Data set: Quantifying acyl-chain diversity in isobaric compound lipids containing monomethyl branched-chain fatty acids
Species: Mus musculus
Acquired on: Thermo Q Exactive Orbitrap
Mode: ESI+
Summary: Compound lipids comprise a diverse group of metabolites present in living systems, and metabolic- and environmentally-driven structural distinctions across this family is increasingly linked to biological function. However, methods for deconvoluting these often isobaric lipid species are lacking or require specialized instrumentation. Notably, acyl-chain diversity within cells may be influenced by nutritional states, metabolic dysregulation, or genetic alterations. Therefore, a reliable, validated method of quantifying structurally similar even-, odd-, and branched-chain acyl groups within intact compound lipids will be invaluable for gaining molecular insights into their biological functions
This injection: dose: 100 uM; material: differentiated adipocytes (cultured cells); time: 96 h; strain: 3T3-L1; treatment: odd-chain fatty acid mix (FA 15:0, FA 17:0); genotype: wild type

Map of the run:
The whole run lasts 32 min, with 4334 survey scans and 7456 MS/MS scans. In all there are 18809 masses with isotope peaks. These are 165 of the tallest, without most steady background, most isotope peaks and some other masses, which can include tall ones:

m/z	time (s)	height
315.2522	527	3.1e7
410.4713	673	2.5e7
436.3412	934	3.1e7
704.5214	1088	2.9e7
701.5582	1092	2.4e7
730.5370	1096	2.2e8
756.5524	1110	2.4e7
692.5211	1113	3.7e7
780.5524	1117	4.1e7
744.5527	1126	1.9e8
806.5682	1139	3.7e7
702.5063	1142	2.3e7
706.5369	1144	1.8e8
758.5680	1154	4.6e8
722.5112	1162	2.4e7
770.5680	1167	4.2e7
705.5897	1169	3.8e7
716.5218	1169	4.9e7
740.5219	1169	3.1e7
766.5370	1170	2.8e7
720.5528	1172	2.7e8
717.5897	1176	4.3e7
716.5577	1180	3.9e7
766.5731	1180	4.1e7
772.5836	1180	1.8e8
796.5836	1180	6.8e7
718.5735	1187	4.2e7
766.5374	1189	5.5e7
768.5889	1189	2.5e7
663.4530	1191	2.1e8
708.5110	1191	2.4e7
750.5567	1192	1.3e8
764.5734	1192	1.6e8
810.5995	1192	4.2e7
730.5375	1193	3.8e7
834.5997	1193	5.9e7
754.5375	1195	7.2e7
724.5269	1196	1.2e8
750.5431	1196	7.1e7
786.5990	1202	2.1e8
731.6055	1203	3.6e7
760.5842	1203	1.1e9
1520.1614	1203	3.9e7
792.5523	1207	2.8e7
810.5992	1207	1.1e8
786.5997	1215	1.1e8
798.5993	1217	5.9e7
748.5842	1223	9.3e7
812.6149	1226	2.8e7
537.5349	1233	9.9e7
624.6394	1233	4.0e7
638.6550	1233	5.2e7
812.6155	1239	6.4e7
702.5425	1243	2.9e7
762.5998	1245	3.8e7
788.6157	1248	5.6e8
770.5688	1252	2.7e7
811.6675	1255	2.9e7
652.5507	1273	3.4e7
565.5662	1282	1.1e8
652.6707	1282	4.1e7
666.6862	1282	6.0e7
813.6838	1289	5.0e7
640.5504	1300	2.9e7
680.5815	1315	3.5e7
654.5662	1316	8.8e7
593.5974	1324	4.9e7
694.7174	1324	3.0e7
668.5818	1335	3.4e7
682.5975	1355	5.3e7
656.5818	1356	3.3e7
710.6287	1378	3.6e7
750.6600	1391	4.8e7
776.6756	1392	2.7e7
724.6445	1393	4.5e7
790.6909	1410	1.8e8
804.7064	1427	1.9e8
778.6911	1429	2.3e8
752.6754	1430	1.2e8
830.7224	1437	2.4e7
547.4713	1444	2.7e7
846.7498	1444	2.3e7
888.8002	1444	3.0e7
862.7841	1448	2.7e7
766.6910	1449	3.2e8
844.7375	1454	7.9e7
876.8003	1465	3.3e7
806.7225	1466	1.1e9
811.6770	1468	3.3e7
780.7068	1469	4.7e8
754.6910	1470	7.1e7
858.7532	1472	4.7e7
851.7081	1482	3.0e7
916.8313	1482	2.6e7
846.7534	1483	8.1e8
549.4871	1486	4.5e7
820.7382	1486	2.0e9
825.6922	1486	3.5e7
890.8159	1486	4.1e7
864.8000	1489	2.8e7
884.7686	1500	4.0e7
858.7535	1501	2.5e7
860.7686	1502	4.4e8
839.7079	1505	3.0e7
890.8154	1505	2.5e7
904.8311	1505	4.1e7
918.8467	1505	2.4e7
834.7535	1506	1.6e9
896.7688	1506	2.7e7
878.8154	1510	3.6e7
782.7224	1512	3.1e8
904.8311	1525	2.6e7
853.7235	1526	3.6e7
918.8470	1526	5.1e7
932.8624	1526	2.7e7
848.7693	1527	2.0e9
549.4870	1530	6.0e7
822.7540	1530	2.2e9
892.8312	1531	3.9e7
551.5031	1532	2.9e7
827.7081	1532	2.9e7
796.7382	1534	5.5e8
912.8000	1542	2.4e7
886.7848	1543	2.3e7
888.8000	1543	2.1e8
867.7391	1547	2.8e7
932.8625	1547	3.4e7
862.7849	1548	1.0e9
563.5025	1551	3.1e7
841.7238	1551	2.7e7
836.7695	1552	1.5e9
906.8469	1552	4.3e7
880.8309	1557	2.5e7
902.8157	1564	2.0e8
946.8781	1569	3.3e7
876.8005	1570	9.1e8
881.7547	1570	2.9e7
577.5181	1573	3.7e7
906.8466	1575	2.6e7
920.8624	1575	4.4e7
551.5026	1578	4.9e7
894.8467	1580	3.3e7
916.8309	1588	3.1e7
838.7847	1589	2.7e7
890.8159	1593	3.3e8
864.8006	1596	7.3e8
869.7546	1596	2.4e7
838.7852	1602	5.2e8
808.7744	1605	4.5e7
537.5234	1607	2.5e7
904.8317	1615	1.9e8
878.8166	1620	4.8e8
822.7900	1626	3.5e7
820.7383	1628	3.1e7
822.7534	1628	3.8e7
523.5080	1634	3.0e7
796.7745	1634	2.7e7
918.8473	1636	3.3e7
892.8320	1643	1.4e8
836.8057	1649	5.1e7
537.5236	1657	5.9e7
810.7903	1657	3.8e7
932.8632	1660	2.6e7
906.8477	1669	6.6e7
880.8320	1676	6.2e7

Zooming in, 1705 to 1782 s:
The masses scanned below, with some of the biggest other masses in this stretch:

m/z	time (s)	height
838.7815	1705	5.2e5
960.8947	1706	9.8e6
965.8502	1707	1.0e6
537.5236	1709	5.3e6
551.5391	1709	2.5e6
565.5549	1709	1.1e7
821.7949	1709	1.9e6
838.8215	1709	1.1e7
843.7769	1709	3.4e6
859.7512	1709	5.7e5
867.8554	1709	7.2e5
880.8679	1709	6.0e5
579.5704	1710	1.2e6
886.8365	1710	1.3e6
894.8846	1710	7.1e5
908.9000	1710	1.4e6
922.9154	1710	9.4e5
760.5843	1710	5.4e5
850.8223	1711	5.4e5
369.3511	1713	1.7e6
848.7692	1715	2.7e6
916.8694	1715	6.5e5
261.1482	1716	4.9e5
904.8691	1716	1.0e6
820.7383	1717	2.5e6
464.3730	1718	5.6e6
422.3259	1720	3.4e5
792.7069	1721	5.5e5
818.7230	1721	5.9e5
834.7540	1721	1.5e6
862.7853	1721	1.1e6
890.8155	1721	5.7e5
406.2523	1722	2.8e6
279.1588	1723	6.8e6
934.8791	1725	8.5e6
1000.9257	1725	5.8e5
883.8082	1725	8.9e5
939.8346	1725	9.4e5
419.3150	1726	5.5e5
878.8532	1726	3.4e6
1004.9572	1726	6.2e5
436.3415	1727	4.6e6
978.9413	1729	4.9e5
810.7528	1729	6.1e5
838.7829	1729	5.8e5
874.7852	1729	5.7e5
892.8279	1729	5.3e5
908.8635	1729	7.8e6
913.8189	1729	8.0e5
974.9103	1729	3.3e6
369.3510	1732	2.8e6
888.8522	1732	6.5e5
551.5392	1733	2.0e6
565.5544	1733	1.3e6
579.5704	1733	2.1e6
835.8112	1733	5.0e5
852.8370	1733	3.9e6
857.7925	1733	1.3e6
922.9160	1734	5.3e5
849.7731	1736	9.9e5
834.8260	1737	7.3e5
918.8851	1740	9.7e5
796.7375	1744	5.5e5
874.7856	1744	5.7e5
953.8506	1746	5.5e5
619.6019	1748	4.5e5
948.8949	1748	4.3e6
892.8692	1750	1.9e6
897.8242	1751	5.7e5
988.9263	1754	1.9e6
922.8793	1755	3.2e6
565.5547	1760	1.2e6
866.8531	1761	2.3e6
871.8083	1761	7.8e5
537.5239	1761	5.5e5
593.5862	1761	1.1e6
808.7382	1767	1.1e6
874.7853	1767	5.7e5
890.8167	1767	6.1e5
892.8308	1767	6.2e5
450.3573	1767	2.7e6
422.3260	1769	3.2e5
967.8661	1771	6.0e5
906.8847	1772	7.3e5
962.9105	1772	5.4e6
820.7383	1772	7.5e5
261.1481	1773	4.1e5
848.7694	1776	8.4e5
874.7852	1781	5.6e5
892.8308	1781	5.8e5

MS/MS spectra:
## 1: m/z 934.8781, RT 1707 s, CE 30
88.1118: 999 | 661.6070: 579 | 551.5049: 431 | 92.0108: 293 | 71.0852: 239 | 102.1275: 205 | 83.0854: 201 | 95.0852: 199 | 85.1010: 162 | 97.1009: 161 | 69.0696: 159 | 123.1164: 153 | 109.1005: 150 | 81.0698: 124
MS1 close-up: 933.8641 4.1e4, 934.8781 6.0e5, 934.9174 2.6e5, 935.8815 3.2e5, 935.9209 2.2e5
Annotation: Composition C59H116NO6+; not identified further.
Peak assignments:
  m/z 69.0696 C5H9+
  m/z 71.0852 C5H11+
  m/z 81.0698 C6H9+
  m/z 83.0854 C6H11+
  m/z 85.1010 C6H13+
  m/z 95.0852 C7H11+
  m/z 97.1009 C7H13+
  m/z 109.1005 C8H13+
  m/z 123.1164 C9H15+

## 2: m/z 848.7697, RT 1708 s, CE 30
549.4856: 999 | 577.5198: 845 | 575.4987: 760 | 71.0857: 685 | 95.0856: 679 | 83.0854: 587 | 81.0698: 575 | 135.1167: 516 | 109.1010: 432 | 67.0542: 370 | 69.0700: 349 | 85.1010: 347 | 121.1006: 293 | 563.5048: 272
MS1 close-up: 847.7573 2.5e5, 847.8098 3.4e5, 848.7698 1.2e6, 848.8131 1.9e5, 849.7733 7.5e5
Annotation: Level 3: TG 50:2 | C53H98O6 | [M+NH4]+. Sum composition; the individual chains are not resolved.
Peak assignments:
  m/z 67.0542 C5H7+
  m/z 69.0700 C5H9+
  m/z 71.0857 C5H11+
  m/z 81.0698 C6H9+
  m/z 83.0854 C6H11+
  m/z 85.1010 C6H13+
  m/z 95.0856 C7H11+
  m/z 109.1010 C8H13+
  m/z 121.1006 C9H13+
  m/z 135.1167 C10H15+
  m/z 549.4856 C35H65O4+

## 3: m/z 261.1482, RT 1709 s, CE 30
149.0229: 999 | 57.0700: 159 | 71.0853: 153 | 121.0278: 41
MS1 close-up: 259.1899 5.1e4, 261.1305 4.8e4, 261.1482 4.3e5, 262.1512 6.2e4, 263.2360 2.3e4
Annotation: Composition C16H21O3+; not identified further.
Peak assignments:
  m/z 57.0700 C4H9+
  m/z 71.0853 C5H11+ (loss of C11H10O3)
  m/z 121.0278 C7H5O2+ (loss of C9H16O)
  m/z 149.0229 C8H5O3+ (loss of C8H16)

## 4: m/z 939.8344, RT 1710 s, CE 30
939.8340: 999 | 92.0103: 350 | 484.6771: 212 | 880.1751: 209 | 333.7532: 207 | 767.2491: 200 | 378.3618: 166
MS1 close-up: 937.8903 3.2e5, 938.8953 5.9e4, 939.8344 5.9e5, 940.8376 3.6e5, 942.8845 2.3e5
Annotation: Tentative composition C59H112NaO6+. Another ion of the same compound would help confirm this.

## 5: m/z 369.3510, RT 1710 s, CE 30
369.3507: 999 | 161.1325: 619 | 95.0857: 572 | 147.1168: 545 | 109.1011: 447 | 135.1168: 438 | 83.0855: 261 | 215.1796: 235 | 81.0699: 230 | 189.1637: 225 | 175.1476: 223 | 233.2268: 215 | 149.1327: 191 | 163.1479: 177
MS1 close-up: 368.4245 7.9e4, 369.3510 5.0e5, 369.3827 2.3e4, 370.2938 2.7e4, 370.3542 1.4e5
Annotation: Composition C27H45+; not identified further.
Peak assignments:
  m/z 81.0699 C6H9+
  m/z 83.0855 C6H11+
  m/z 95.0857 C7H11+
  m/z 109.1011 C8H13+
  m/z 135.1168 C10H15+
  m/z 147.1168 C11H15+
  m/z 149.1327 C11H17+
  m/z 161.1325 C12H17+
  m/z 163.1479 C12H19+
  m/z 175.1476 C13H19+ (loss of C14H26)
  m/z 189.1637 C14H21+ (loss of C13H24)
  m/z 215.1796 C16H23+ (loss of C11H22)
  m/z 369.3507 C27H45+ (precursor)

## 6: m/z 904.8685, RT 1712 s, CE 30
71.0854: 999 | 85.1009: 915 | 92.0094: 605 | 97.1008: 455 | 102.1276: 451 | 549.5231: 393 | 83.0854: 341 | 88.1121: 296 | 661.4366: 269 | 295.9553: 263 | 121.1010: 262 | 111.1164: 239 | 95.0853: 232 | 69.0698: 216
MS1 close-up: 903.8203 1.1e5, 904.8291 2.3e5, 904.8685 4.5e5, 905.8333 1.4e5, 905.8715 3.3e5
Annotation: Low-mass fragments fit 121.1010 C9H13+, 111.1164 C8H15+, 102.1276 C6H16N+, 97.1008 C7H13+, 95.0853 C7H11+, 88.1121 C5H14N+, 85.1009 C6H13+, 83.0854 C6H11+, 71.0854 C5H11+, 69.0698 C5H9+.

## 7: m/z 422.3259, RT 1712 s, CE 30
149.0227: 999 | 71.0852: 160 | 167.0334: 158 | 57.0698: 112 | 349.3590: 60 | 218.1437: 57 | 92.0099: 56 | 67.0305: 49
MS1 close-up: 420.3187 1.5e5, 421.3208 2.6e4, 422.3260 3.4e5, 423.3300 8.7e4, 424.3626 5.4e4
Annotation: C25H44NO4+; most likely C25H40O4 as [M+NH4]+. No structure assigned. Class: Benzene and substituted derivatives.
Peak assignments:
  m/z 57.0698 C4H9+
  m/z 71.0852 C5H11+
  m/z 149.0227 C8H5O3+
  m/z 167.0334 C8H7O4+

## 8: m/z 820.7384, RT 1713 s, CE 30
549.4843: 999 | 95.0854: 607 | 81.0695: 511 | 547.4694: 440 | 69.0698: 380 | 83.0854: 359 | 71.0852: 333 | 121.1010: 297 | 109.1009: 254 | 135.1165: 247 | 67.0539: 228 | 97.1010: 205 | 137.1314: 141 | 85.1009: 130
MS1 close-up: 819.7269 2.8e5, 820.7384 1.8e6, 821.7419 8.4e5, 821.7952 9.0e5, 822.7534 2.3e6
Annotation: Lipid: TG 48:2 (C51H94O6, [M+NH4]+). Only the total of carbons and double bonds is known.
Peak assignments:
  m/z 67.0539 C5H7+
  m/z 69.0698 C5H9+
  m/z 71.0852 C5H11+
  m/z 81.0695 C6H9+
  m/z 83.0854 C6H11+
  m/z 85.1009 C6H13+
  m/z 95.0854 C7H11+
  m/z 97.1010 C7H13+
  m/z 109.1009 C8H13+
  m/z 121.1010 C9H13+
  m/z 135.1165 C10H15+
  m/z 137.1314 C10H17+
  m/z 547.4694 C35H63O4+

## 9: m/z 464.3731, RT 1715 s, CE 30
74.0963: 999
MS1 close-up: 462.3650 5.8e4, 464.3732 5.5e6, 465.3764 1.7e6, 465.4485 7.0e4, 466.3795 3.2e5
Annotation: Tentative composition C28H50NO4+.
Peak assignments:
  m/z 74.0963 C4H12N+

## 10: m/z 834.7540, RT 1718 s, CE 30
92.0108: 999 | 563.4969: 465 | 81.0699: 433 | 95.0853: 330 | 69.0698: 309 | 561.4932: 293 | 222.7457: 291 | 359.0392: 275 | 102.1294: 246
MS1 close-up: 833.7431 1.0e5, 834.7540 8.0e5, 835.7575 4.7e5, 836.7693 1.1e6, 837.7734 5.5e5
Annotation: Tentative composition C52H100NO6+.
Peak assignments:
  m/z 69.0698 C5H9+
  m/z 81.0699 C6H9+
  m/z 95.0853 C7H11+

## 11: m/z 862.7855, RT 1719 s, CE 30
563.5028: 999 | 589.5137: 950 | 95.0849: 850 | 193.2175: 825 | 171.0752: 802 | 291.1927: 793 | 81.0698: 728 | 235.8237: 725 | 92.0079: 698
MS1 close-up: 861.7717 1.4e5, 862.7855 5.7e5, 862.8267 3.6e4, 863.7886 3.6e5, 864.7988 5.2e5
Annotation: Tentative composition C54H104NO6+.

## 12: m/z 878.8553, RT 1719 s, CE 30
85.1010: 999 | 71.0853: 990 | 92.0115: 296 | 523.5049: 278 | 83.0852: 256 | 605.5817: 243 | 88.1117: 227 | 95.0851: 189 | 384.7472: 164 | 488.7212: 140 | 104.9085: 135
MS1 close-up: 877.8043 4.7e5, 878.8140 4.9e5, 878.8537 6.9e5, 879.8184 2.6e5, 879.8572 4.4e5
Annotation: Tentative composition C56H112NO5+. This scan alone may not settle the call.
Peak assignments:
  m/z 71.0853 C5H11+
  m/z 83.0852 C6H11+
  m/z 85.1010 C6H13+
  m/z 95.0851 C7H11+

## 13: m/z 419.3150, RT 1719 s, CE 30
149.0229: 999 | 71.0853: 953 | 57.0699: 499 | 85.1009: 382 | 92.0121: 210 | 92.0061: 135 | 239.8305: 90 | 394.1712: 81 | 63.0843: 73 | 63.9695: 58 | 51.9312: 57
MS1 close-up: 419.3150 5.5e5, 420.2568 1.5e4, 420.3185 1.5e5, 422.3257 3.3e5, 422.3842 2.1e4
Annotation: C26H43O4+; most likely C26H42O4 as [M+H]+. No structure assigned.
Peak assignments:
  m/z 57.0699 C4H9+
  m/z 71.0853 C5H11+
  m/z 85.1009 C6H13+
  m/z 149.0229 C8H5O3+

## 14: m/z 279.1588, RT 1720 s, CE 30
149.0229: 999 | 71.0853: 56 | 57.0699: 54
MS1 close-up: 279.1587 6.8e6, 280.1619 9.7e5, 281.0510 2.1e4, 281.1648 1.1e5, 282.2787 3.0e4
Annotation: Tentatively MEHP, CCCCC(CC)COC(=O)c1ccccc1C(=O)O (C16H22O4, [M+H]+).
Peak assignments:
  m/z 57.0699 C4H9+
  m/z 71.0853 C5H11+
  m/z 149.0229 C8H5O3+ (loss of C8H18O)
Chance of each structure for C16H22O4 [M+H]+:
  66% MEHP, CCCCC(CC)COC(=O)c1ccccc1C(=O)O
  4% Octyl hydrogen phthalate, CCCCCCCCOC(=O)c1ccccc1C(=O)O
  30% none of these

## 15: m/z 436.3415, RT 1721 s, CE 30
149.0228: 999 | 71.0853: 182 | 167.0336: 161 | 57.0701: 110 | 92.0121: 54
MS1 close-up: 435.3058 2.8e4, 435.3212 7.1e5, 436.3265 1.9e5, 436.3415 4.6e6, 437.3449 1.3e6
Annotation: C26H46NO4+; most likely C26H42O4 as [M+NH4]+. No structure assigned.
Peak assignments:
  m/z 57.0701 C4H9+
  m/z 71.0853 C5H11+
  m/z 149.0228 C8H5O3+
  m/z 167.0336 C8H7O4+
Chance of each structure for C26H42O4 [M+NH4]+:
  11% Dinonyl phthalate, CCCCCCCCCOC(=O)c1ccccc1C(=O)OCCCCCCCCC
  5% Octyl decyl phthalate, CCCCCCCCCCOC(=O)c1ccccc1C(=O)OCCCCCCCC
  4% 1-O-heptyl 2-O-undecyl benzene-1,2-dicarboxylate, CCCCCCCCCCCOC(=O)c1ccccc1C(=O)OCCCCCCC
  3% bis(2-ethylheptyl) benzene-1,2-dicarboxylate, CCCCCC(CC)COC(=O)c1ccccc1C(=O)OCC(CC)CCCCC
  77% none of these

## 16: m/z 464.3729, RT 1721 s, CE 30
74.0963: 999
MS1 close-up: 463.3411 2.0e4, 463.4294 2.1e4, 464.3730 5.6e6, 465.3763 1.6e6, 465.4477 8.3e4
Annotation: Tentative composition C28H50NO4+.
Peak assignments:
  m/z 74.0963 C4H12N+

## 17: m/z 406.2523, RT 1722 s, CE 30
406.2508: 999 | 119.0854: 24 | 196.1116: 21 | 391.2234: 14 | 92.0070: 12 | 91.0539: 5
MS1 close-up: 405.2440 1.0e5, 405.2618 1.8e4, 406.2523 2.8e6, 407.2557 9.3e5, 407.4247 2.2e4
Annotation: Tentatively diAMS, CC(C)(c1ccccc1)c1ccc(Nc2ccc(C(C)(C)c3ccccc3)cc2)cc1 (C30H31N, [M+H]+).
Peak assignments:
  m/z 91.0539 C7H7+
  m/z 119.0854 C9H11+
  m/z 196.1116 C14H14N+
  m/z 406.2508 C30H32N+ (precursor)
Chance of each structure for C30H31N [M+H]+:
  68% diAMS, CC(C)(c1ccccc1)c1ccc(Nc2ccc(C(C)(C)c3ccccc3)cc2)cc1
  32% none of these

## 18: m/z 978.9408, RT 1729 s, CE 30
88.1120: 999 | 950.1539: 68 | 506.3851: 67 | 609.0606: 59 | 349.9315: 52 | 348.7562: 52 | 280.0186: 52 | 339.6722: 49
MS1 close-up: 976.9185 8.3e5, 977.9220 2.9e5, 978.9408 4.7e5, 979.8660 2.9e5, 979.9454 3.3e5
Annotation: Tentative composition C62H124NO6+.

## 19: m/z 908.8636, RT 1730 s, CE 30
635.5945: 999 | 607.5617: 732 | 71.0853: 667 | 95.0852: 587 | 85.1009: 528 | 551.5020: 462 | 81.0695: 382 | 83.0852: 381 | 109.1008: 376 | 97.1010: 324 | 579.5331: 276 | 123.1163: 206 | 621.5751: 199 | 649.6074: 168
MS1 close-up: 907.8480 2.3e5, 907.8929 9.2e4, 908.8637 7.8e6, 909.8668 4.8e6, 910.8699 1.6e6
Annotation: Level 3: TG 54:0 | C57H110O6 | [M+NH4]+. Only the total of carbons and double bonds is known.
Peak assignments:
  m/z 71.0853 C5H11+
  m/z 81.0695 C6H9+
  m/z 83.0852 C6H11+
  m/z 85.1009 C6H13+
  m/z 95.0852 C7H11+
  m/z 97.1010 C7H13+
  m/z 109.1008 C8H13+
  m/z 123.1163 C9H15+
  m/z 551.5020 C35H67O4+
  m/z 579.5331 C37H71O4+
  m/z 635.5945 C41H79O4+

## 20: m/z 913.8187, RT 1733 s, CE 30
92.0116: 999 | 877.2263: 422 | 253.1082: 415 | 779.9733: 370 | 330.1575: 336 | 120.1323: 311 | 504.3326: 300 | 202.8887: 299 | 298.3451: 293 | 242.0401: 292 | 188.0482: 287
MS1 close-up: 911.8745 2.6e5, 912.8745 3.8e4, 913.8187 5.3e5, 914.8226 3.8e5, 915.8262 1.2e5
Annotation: Comes out with scan 19, and together they fit one molecule, C57H110O6, as [M+NH4]+ there and [M+Na]+ here. The ion is then C57H110NaO6+.

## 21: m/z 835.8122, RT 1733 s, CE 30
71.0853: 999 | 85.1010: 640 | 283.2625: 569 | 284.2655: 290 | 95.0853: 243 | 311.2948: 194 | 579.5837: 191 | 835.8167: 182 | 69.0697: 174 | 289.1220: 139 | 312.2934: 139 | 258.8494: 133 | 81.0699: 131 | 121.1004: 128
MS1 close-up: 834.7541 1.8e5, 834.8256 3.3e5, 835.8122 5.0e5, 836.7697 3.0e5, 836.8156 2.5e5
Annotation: Tentative composition C54H107O5+. Another ion of the same compound would help confirm this.
Peak assignments:
  m/z 69.0697 C5H9+
  m/z 71.0853 C5H11+
  m/z 81.0699 C6H9+
  m/z 85.1010 C6H13+
  m/z 95.0853 C7H11+
  m/z 121.1004 C9H13+
  m/z 283.2625 C18H35O2+
  m/z 835.8167 C54H107O5+ (precursor)

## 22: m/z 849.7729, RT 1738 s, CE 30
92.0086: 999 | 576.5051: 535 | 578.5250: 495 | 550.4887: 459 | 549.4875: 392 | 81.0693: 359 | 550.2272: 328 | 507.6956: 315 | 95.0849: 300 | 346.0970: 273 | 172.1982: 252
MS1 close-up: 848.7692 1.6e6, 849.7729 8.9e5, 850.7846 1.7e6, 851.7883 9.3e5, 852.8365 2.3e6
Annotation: Composition C53H102NO6+; not identified further. The selected precursor is its M+1 isotope peak.

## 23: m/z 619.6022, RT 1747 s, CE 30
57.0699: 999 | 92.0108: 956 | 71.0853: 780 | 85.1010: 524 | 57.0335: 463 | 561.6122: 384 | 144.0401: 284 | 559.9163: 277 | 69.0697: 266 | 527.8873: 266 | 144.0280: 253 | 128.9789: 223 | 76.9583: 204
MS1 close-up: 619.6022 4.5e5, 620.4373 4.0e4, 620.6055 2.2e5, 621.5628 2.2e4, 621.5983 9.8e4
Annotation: Low-mass fragments fit 85.1010 C6H13+, 71.0853 C5H11+, 69.0697 C5H9+, 57.0699 C4H9+, 57.0335 C3H5O+.

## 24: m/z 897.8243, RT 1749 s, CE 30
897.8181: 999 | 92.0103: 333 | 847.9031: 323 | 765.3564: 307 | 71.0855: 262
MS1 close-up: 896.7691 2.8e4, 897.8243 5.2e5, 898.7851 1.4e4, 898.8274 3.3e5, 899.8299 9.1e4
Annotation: Tentative composition C57H110NaO5+. Another ion of the same compound would help confirm this.

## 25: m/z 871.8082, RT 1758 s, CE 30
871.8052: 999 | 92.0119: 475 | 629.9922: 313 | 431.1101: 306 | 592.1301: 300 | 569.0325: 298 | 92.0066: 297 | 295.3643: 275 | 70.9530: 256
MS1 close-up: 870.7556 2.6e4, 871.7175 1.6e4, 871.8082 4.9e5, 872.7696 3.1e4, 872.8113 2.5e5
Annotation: Tentative composition C55H108NaO5+. Another ion of the same compound would help confirm this.

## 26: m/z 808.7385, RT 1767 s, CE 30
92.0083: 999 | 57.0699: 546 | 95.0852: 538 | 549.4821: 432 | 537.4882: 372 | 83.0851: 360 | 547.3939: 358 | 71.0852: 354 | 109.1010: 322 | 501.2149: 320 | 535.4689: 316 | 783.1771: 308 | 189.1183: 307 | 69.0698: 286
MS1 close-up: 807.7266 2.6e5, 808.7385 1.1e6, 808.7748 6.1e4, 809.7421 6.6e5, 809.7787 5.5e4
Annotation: Tentative composition C50H98NO6+.

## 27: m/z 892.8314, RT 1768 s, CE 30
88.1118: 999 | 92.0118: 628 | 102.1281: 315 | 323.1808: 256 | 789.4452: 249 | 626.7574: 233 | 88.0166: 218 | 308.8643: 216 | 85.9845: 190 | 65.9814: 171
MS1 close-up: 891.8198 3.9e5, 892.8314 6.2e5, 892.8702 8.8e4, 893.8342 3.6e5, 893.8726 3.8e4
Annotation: Tentative composition C56H110NO6+.

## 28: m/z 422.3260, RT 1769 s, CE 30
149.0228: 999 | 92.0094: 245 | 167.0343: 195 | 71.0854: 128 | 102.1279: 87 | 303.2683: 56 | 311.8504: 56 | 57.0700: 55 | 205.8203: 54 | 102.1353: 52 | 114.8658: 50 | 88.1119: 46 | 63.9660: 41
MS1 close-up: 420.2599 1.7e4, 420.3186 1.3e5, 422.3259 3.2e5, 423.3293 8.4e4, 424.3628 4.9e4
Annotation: C25H44NO4+; most likely C25H40O4 as [M+NH4]+. No structure assigned.
Peak assignments:
  m/z 57.0700 C4H9+
  m/z 71.0854 C5H11+
  m/z 149.0228 C8H5O3+
  m/z 167.0343 C8H7O4+
  m/z 303.2683 C21H35O+ (loss of C4H9NO3)

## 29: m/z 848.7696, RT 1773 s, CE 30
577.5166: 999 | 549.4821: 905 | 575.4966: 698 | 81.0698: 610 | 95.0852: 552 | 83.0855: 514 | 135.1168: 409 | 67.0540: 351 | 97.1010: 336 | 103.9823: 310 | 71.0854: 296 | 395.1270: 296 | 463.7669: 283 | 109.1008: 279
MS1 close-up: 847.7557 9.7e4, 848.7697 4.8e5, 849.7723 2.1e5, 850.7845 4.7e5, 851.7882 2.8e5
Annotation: C53H102NO6+; most likely C53H98O6 as [M+NH4]+. No structure assigned.
Peak assignments:
  m/z 67.0540 C5H7+
  m/z 71.0854 C5H11+
  m/z 81.0698 C6H9+
  m/z 83.0855 C6H11+
  m/z 95.0852 C7H11+
  m/z 97.1010 C7H13+
  m/z 109.1008 C8H13+
  m/z 135.1168 C10H15+
  m/z 577.5166 C37H69O4+

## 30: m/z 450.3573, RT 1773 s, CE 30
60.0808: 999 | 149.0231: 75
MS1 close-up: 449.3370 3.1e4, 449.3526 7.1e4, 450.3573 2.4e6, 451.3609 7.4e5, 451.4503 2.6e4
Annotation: Composition C27H48NO4+; not identified further.
Peak assignments:
  m/z 60.0808 C3H10N+
  m/z 149.0231 C8H5O3+

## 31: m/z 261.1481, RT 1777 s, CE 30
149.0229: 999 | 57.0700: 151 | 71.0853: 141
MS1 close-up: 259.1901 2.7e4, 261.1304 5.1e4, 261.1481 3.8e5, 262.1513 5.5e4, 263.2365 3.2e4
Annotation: Composition C16H21O3+; not identified further.
Peak assignments:
  m/z 57.0700 C4H9+
  m/z 71.0853 C5H11+ (loss of C11H10O3)
  m/z 149.0229 C8H5O3+ (loss of C8H16)

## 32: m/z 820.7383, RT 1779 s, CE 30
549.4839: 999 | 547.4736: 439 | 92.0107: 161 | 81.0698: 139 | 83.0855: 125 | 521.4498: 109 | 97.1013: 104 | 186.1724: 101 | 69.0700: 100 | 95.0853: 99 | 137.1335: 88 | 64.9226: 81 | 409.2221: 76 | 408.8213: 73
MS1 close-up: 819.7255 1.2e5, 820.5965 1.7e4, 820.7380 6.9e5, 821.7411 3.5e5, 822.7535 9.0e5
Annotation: [M+NH4]+ of TG 48:2, C51H94O6 (rule-based lipid annotation).
Peak assignments:
  m/z 69.0700 C5H9+
  m/z 81.0698 C6H9+
  m/z 83.0855 C6H11+
  m/z 95.0853 C7H11+
  m/z 97.1013 C7H13+

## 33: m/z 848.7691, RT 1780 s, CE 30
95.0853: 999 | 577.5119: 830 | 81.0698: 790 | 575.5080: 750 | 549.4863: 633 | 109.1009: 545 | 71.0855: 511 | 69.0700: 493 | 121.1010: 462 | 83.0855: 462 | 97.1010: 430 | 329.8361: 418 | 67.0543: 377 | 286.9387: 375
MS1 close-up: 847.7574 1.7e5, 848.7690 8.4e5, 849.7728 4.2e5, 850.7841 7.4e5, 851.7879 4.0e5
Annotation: C53H102NO6+; most likely C53H98O6 as [M+NH4]+. No structure assigned. Class: Glycerolipids.
Peak assignments:
  m/z 67.0543 C5H7+
  m/z 69.0700 C5H9+
  m/z 71.0855 C5H11+
  m/z 81.0698 C6H9+
  m/z 83.0855 C6H11+
  m/z 95.0853 C7H11+
  m/z 97.1010 C7H13+
  m/z 109.1009 C8H13+
  m/z 121.1010 C9H13+
  m/z 549.4863 C35H65O4+

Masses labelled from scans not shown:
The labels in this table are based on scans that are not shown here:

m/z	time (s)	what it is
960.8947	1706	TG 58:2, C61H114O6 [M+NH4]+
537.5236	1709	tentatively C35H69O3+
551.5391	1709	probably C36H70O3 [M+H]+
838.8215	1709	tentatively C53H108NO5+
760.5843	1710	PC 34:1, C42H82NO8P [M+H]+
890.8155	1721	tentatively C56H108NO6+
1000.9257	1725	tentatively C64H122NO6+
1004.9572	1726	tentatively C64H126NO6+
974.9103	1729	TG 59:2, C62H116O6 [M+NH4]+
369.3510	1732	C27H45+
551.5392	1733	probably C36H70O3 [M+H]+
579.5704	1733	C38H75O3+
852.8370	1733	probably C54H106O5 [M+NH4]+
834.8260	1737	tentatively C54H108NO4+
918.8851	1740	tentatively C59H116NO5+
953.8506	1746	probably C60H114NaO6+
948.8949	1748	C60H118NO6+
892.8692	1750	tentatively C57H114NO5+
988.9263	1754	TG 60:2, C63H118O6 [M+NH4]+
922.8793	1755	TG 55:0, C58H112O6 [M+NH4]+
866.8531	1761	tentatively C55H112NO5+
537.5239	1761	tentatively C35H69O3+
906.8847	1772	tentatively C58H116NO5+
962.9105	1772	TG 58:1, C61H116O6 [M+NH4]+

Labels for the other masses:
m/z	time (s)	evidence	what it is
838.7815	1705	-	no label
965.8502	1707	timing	probably [M+Na]+ of the molecule that gives 960.8947 (TG 58:2)
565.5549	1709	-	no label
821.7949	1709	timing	probably [M+H]+ of the molecule that gives 838.8215 (tentatively C53H104O5)
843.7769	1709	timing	probably [M+Na]+ of the molecule that gives 838.8215 (tentatively C53H104O5)
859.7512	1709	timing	probably [M+K]+ of the molecule that gives 838.8215 (tentatively C53H104O5)
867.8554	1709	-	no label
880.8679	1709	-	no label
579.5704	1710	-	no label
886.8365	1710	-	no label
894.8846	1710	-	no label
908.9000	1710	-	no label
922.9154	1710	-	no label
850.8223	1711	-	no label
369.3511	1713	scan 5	C27H45+
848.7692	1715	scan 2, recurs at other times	TG 50:2, C53H98O6 [M+NH4]+ (perhaps background, or a peak's tail)
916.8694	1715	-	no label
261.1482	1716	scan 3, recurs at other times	C16H21O3+ (perhaps background, or a peak's tail)
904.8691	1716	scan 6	no label
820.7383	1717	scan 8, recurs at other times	TG 48:2, C51H94O6 [M+NH4]+ (perhaps background, or a peak's tail)
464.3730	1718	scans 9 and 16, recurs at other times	tentatively C28H50NO4+ (perhaps background, or a peak's tail)
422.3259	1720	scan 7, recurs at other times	probably C25H40O4 [M+NH4]+ (perhaps background, or a peak's tail)
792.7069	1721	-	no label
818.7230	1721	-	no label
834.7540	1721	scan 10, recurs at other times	tentatively C52H100NO6+ (perhaps background, or a peak's tail)
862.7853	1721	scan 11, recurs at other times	tentatively C54H104NO6+ (perhaps background, or a peak's tail)
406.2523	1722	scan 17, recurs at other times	tentatively diAMS, C30H31N [M+H]+, usually a lab contaminant (perhaps background, or a peak's tail)
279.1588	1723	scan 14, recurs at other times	tentatively MEHP, C16H22O4 [M+H]+, usually a lab contaminant (perhaps background, or a peak's tail)
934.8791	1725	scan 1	C59H116NO6+
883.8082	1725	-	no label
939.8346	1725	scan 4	tentatively C59H112NaO6+
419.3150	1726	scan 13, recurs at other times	probably C26H42O4 [M+H]+ (perhaps background, or a peak's tail)
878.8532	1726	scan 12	tentatively C56H112NO5+
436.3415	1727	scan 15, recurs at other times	probably C26H42O4 [M+NH4]+ (perhaps background, or a peak's tail)
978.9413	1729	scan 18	tentatively C62H124NO6+
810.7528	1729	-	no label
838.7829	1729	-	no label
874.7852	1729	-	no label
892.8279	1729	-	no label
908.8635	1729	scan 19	TG 54:0, C57H110O6 [M+NH4]+
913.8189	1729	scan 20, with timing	probably [M+Na]+ of the molecule that gives 908.8635 (TG 54:0)
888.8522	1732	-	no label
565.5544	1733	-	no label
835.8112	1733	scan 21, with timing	probably [M+H]+ of the molecule that gives 852.8370 (C54H106O5)
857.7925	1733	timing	probably [M+Na]+ of the molecule that gives 852.8370 (C54H106O5)
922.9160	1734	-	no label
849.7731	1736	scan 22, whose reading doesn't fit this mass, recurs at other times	no label (perhaps background, or a peak's tail)
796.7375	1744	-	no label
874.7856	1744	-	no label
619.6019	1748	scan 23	no label
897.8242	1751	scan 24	tentatively C57H110NaO5+
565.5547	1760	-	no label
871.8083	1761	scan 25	tentatively C55H108NaO5+
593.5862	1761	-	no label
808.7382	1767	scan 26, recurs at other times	tentatively C50H98NO6+ (perhaps background, or a peak's tail)
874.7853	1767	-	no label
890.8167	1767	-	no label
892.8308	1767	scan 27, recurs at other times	tentatively C56H110NO6+ (perhaps background, or a peak's tail)
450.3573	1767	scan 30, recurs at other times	C27H48NO4+ (perhaps background, or a peak's tail)
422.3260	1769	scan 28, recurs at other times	probably C25H40O4 [M+NH4]+ (perhaps background, or a peak's tail)
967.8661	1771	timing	probably [M+Na]+ of the molecule that gives 962.9105 (TG 58:1)
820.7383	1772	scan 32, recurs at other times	TG 48:2, C51H94O6 [M+NH4]+ (perhaps background, or a peak's tail)
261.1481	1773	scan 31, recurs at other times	C16H21O3+ (perhaps background, or a peak's tail)
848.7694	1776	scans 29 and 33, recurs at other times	probably C53H98O6 [M+NH4]+ (perhaps background, or a peak's tail)
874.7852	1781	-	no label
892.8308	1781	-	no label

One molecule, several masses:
- At 1706 s, 2 masses probably come from one molecule, TG 58:2 (C61H114O6): 960.8947 [M+NH4]+ and 965.8502 [M+Na]+.
- At 1709 s, 4 masses probably come from one molecule, C53H104O5: 838.8215 [M+NH4]+, 821.7949 [M+H]+, 843.7769 [M+Na]+ and 859.7512 [M+K]+.
- At 1729 s, 2 masses probably come from one molecule, TG 54:0 (C57H110O6): 908.8635 [M+NH4]+ and 913.8189 [M+Na]+.
- At 1733 s, 3 masses probably come from one molecule, C54H106O5: 852.8370 [M+NH4]+, 835.8112 [M+H]+ and 857.7925 [M+Na]+.
- At 1772 s, 2 masses probably come from one molecule, TG 58:1 (C61H116O6): 962.9105 [M+NH4]+ and 967.8661 [M+Na]+.